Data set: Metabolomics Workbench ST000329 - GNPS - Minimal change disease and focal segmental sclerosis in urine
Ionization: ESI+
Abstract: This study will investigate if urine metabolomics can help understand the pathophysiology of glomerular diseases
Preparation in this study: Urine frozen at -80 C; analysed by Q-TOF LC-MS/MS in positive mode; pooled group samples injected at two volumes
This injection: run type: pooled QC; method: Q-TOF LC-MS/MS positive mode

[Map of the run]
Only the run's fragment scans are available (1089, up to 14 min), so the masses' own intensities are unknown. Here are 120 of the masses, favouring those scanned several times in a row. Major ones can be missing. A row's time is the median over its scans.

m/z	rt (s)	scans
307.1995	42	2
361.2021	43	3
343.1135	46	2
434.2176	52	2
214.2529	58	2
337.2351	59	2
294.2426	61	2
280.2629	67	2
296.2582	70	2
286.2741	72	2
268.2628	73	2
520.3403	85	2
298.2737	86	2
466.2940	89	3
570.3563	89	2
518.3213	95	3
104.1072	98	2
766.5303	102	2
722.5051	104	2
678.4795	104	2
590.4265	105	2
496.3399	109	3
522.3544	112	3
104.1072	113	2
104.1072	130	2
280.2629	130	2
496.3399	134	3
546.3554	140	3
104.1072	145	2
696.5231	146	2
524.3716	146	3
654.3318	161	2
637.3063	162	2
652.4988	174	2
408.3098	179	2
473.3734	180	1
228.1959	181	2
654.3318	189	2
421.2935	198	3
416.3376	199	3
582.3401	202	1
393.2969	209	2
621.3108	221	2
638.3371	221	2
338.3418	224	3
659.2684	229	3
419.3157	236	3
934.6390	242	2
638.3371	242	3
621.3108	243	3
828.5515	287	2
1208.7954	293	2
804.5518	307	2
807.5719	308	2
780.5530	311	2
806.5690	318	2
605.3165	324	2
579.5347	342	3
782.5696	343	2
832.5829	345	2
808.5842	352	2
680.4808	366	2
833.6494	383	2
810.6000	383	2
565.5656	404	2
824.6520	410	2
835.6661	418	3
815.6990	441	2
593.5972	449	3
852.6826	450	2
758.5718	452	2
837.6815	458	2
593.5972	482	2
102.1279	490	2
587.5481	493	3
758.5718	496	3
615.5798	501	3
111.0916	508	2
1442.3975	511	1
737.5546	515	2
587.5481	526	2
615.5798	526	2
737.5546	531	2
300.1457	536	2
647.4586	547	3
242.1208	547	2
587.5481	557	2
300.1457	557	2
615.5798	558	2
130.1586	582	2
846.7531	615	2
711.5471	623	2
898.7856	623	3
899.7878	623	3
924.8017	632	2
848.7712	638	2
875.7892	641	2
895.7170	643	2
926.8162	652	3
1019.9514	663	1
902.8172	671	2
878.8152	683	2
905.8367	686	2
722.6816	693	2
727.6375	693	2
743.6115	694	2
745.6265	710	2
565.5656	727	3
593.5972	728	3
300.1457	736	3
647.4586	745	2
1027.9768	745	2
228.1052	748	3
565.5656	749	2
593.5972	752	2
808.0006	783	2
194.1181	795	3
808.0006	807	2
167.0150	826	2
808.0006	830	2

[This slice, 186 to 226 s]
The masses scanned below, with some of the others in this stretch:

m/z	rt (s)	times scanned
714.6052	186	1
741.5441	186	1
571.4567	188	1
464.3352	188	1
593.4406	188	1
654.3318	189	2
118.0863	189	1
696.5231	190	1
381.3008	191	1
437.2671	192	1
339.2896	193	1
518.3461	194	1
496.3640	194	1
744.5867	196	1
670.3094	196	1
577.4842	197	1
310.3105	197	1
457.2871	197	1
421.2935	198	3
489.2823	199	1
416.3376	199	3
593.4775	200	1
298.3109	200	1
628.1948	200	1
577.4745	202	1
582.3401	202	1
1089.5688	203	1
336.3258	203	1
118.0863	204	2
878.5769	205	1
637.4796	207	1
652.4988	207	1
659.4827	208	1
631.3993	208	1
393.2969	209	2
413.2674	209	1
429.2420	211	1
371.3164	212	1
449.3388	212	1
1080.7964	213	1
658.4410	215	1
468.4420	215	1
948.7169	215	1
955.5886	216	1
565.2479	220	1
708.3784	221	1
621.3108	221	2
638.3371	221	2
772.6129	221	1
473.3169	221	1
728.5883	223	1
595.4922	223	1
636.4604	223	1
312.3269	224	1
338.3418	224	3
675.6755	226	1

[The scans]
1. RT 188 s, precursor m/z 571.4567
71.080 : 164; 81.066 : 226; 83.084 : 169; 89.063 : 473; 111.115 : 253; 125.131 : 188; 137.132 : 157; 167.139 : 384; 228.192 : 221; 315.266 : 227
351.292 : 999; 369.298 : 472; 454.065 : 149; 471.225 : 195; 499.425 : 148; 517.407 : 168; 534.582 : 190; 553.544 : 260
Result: Small ions: 137.132 C10H17+, 125.131 C9H17+.

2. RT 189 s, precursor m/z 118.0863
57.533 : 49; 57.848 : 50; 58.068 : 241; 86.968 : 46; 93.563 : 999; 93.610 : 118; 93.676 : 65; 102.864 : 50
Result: The ion is C5H12NO2+. Some main peaks are unassigned, so the spectrum may be mixed.

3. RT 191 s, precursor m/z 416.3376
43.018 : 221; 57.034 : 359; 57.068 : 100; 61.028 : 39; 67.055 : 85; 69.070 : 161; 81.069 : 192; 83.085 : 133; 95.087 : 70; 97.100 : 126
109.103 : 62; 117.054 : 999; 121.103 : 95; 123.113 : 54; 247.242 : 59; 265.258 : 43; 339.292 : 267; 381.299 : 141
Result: Ion formula probably C23H46NO5+. This scan alone may not settle the call.
Peak assignments:
  m/z 43.018 C2H3O+
  m/z 57.034 C3H5O+
  m/z 67.055 C5H7+
  m/z 69.070 C5H9+
  m/z 81.069 C6H9+
  m/z 83.085 C6H11+
  m/z 97.100 C7H13+
  m/z 117.054 C5H9O3+
  m/z 381.299 C23H41O4+

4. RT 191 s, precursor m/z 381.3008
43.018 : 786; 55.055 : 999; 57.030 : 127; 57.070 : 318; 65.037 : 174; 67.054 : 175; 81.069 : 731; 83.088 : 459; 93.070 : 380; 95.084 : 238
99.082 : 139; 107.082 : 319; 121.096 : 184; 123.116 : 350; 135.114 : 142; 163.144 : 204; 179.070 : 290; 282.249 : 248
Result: Ion formula probably C23H41O4+.
Peak assignments:
  m/z 43.018 C2H3O+
  m/z 57.070 C4H9+
  m/z 65.037 C5H5+
  m/z 67.054 C5H7+
  m/z 81.069 C6H9+
  m/z 93.070 C7H9+
  m/z 95.084 C7H11+
  m/z 123.116 C9H15+
  m/z 179.070 C10H11O3+

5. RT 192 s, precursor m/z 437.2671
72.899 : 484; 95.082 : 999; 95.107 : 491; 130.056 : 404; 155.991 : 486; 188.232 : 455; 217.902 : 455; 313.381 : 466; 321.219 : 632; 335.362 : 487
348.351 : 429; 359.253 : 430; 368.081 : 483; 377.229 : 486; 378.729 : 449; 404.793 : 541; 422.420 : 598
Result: Ion formula probably C23H42KO5+. Another ion of the same compound would help confirm this. Some main peaks are unassigned, so the spectrum may be mixed.

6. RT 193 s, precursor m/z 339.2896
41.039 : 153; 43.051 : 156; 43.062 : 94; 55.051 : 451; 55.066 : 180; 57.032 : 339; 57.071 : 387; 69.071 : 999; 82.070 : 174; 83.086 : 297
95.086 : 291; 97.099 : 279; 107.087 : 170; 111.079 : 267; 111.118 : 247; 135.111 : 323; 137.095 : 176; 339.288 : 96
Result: The ion is C21H39O3+.

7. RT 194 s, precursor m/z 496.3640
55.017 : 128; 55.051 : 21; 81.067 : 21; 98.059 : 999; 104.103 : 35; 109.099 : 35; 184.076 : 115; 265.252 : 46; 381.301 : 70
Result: Candidate ion formulas, none certain: C28H50NO6+, score 0.51. Assuming C28H50NO6+: peaks explained: 265.252 C18H33O+, 184.076 C12H10NO+, 98.059 C5H8NO+.

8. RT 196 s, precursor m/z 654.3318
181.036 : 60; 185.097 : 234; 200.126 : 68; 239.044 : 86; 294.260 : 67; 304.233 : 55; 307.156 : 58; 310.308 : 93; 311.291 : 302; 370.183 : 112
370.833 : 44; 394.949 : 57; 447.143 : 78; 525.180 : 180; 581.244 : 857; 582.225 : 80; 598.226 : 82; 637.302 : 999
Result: Ion formula probably C33H54NO8P2+. The call may need more than this one scan.

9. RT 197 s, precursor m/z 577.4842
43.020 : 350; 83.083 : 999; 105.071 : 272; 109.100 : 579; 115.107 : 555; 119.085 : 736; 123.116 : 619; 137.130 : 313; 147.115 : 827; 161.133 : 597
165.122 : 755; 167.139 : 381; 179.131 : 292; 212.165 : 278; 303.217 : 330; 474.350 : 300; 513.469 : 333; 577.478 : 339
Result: Ion formula probably C36H65O5+. The call may need more than this one scan. Some main peaks are unassigned, so the spectrum may be mixed.

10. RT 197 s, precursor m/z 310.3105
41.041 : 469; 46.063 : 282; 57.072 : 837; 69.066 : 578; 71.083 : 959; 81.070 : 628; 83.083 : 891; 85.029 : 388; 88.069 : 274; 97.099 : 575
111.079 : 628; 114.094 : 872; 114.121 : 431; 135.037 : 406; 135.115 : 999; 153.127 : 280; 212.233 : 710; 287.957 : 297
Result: Ion formula probably C20H40NO+. Some main peaks are unassigned, so the spectrum may be mixed.

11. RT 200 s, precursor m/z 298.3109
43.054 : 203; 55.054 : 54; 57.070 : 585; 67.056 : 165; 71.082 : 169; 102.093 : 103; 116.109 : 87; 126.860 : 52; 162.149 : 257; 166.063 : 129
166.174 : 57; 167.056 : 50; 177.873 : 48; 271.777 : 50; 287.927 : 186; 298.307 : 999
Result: Small ions: 57.070 C4H9+, 55.054 C4H7+, 43.054 C3H7+.

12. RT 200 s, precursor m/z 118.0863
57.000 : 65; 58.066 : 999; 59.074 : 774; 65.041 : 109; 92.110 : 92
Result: The ion is C5H12NO2+.

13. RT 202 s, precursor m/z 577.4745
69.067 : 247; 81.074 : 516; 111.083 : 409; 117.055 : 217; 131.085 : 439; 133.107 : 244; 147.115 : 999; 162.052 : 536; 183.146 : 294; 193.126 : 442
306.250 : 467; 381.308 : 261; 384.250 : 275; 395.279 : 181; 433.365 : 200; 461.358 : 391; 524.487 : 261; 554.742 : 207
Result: Small ions: 131.085 C10H11+, 117.055 C5H9O3+.

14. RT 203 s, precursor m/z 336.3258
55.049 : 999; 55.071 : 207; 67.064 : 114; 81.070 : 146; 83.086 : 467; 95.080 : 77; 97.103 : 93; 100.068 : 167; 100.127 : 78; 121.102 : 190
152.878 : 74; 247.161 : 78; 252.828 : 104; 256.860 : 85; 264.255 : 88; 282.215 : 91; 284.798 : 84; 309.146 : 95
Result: The ion is C22H42NO+. This scan alone may not settle the call. Some main peaks are unassigned, so the spectrum may be mixed.

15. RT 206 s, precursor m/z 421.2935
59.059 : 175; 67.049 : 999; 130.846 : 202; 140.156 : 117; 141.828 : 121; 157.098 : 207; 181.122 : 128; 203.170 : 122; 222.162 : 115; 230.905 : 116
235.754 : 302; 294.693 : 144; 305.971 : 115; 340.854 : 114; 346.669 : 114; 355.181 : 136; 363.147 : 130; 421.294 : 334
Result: Ion formula probably C23H42NaO5+. Another ion of the same compound would help confirm this. Some main peaks are unassigned, so the spectrum may be mixed.

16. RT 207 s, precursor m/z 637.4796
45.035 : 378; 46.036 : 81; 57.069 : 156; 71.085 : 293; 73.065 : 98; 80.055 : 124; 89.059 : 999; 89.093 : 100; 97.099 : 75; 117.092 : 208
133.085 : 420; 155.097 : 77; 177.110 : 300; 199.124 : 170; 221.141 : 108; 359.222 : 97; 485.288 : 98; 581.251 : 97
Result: Small ions: 133.085 C6H13O3+, 89.059 C4H9O2+, 73.065 C4H9O+, 71.085 C5H11+. Possible markers: 133.085 (polyethylene glycol unit), 89.059 (polyethylene glycol unit).

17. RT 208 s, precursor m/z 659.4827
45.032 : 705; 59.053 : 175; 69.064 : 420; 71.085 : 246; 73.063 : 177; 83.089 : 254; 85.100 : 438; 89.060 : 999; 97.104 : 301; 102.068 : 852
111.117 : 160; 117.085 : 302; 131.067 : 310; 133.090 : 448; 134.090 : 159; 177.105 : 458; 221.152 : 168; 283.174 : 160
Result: Small ions: 111.117 C8H15+, 71.085 C5H11+.

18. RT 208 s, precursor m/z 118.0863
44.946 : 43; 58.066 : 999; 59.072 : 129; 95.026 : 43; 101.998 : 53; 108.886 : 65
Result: The ion is C5H12NO2+.
Peak assignments:
  m/z 58.066 C3H8N+

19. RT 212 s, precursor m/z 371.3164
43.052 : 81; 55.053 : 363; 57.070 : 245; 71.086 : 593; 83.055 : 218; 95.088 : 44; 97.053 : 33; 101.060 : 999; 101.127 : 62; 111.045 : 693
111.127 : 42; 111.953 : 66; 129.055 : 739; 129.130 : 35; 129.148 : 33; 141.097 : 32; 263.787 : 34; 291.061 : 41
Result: The ion is C22H43O4+. This scan alone may not settle the call.
Peak assignments:
  m/z 55.053 C4H7+
  m/z 57.070 C4H9+
  m/z 71.086 C5H11+
  m/z 101.060 C5H9O2+
  m/z 129.055 C6H9O3+

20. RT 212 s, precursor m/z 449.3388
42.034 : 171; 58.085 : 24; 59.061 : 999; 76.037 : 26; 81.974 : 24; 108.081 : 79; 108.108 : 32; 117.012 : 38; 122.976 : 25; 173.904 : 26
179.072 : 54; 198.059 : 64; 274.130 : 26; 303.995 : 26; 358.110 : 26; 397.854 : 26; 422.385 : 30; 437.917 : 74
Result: Small ions: 108.081 C7H10N+, 42.034 C2H4N+.

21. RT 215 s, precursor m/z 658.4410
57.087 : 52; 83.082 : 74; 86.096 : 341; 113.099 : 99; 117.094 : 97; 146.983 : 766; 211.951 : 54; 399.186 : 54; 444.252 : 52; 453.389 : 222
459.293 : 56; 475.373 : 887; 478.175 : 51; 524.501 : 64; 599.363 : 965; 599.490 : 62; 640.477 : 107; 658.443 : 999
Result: Likely the lipid PC 25:0 (C33H66NO8P, [M+Na]+).
Peak assignments:
  m/z 86.096 C5H12N+
  m/z 146.983 C4H4O4P+
  m/z 453.389 C26H54NaO4+
  m/z 475.373 C28H52NaO4+
  m/z 599.363 C30H57NaO8P+
  m/z 658.443 C33H66NNaO8P+ (precursor)

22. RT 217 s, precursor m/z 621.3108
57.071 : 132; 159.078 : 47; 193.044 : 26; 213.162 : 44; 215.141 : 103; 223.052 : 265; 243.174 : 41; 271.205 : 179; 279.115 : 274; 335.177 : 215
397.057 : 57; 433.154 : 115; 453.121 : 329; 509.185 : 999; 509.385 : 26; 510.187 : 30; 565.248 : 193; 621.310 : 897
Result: C33H51O7P2+; most likely C33H50O7P2 as [M+H]+. No structure assigned. Likely class: Benzene and substituted derivatives.
Peak assignments:
  m/z 213.162 C16H21+
  m/z 215.141 C15H19O+
  m/z 223.052 C11H12O3P+
  m/z 243.174 C17H23O+
  m/z 271.205 C19H27O+
  m/z 397.057 C17H19O7P2+
  m/z 453.121 C21H27O7P2+
  m/z 509.185 C25H35O7P2+
  m/z 565.248 C29H43O7P2+
  m/z 621.310 C33H51O7P2+ (precursor)

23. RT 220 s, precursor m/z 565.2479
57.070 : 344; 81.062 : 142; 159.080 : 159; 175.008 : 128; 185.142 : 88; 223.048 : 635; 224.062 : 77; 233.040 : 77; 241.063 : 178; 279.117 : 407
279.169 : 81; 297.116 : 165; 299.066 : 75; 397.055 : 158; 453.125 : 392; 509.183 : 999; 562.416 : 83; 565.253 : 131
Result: Neutral losses: C4H8 to 509.183. Small ions: 57.070 C4H9+.

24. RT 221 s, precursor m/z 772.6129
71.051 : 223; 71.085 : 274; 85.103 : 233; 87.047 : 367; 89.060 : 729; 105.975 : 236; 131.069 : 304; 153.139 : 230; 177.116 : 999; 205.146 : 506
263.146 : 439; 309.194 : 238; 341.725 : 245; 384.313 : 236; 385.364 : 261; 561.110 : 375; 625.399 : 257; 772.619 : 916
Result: Small ions: 89.060 C4H9O2+, 71.085 C5H11+. Possible markers: 89.060 (polyethylene glycol unit).

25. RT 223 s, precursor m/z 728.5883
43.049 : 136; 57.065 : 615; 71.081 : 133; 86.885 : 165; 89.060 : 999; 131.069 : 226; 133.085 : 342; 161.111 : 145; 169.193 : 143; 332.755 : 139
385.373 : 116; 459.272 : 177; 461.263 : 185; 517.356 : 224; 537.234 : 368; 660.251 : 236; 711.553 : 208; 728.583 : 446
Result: C38H82NO11+; most likely C38H78O11 as [M+NH4]+. No structure assigned. Some main peaks are unassigned, so the spectrum may be mixed.

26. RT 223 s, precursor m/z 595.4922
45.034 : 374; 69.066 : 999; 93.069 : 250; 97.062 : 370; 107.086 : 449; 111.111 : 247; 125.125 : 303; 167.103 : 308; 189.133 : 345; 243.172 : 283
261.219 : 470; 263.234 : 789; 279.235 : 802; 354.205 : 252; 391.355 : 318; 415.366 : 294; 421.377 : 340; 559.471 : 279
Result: Ion formula probably C36H67O6+. Some main peaks are unassigned, so the spectrum may be mixed.

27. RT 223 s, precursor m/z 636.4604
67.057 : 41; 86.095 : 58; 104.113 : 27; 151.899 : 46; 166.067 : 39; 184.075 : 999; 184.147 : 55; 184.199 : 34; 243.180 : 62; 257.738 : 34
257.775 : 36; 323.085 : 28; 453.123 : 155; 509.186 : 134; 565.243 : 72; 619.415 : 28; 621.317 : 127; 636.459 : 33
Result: Likely the lipid PC 25:0 (C33H66NO8P, [M+H]+).

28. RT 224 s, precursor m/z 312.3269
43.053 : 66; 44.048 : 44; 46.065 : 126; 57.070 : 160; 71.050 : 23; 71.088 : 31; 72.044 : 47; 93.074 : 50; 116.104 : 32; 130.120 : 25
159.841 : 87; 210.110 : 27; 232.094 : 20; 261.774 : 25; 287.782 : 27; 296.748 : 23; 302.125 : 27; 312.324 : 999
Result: C20H42NO+; most likely C20H41NO as [M+H]+. No structure assigned.

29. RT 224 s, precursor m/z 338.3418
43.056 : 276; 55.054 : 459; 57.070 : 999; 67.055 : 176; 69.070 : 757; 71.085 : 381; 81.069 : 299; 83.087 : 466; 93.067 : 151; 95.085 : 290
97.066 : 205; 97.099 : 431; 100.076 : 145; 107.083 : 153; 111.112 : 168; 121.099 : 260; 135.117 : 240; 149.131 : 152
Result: C22H44NO+; most likely C22H43NO as [M+H]+. No structure assigned. This scan alone may not settle the call.
Peak assignments:
  m/z 55.054 C4H7+
  m/z 57.070 C4H9+
  m/z 69.070 C5H9+
  m/z 71.085 C5H11+
  m/z 81.069 C6H9+
  m/z 95.085 C7H11+
  m/z 100.076 C5H10NO+
  m/z 135.117 C10H15+

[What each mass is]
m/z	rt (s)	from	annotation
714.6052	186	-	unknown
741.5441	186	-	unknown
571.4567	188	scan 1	unknown
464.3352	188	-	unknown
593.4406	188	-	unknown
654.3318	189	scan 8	tentatively C33H54NO8P2+
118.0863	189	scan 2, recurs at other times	probably C5H12NO2+ (the spectrum may be mixed) (perhaps background, or a peak's tail)
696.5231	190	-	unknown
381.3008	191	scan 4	tentatively C23H41O4+
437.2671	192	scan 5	tentatively C23H42KO5+ (the spectrum may be mixed)
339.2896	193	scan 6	probably C21H39O3+
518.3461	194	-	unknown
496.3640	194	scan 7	unknown
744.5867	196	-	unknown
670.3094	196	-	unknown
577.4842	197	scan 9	tentatively C36H65O5+ (the spectrum may be mixed)
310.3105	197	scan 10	tentatively C20H40NO+ (the spectrum may be mixed)
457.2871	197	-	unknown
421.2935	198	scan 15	tentatively C23H42NaO5+ (the spectrum may be mixed)
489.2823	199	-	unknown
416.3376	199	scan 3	tentatively C23H46NO5+
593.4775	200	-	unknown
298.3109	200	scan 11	unknown
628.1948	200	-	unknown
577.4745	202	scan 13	unknown
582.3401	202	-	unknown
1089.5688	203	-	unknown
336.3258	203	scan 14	probably C22H42NO+ (the spectrum may be mixed)
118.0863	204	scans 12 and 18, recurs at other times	probably C5H12NO2+ (perhaps background, or a peak's tail)
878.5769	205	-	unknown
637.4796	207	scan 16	unknown
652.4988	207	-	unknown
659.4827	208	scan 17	unknown
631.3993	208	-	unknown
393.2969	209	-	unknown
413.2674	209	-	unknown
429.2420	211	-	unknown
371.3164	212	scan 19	probably C22H43O4+
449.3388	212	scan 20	unknown
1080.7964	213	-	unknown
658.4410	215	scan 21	likely PC 25:0, C33H66NO8P [M+Na]+
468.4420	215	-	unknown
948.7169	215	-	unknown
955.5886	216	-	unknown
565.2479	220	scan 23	unknown
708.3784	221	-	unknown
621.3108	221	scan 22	probably C33H50O7P2 [M+H]+
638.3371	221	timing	probably [M+NH4]+ of the molecule that gives 621.3108 (C33H50O7P2)
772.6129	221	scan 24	unknown
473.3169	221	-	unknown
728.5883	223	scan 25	probably C38H78O11 [M+NH4]+ (the spectrum may be mixed)
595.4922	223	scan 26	tentatively C36H67O6+ (the spectrum may be mixed)
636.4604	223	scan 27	likely PC 25:0, C33H66NO8P [M+H]+
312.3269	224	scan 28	probably C20H41NO [M+H]+
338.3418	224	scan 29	probably C22H43NO [M+H]+
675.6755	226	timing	probably [2M+H]+ of the molecule that gives 338.3418 (C22H43NO)

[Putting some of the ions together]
- At 221 s, 2 masses probably come from one molecule, C33H50O7P2: 621.3108 [M+H]+ and 638.3371 [M+NH4]+.
- At 224 s, 2 masses probably come from one molecule, C22H43NO: 338.3418 [M+H]+ and 675.6755 [2M+H]+.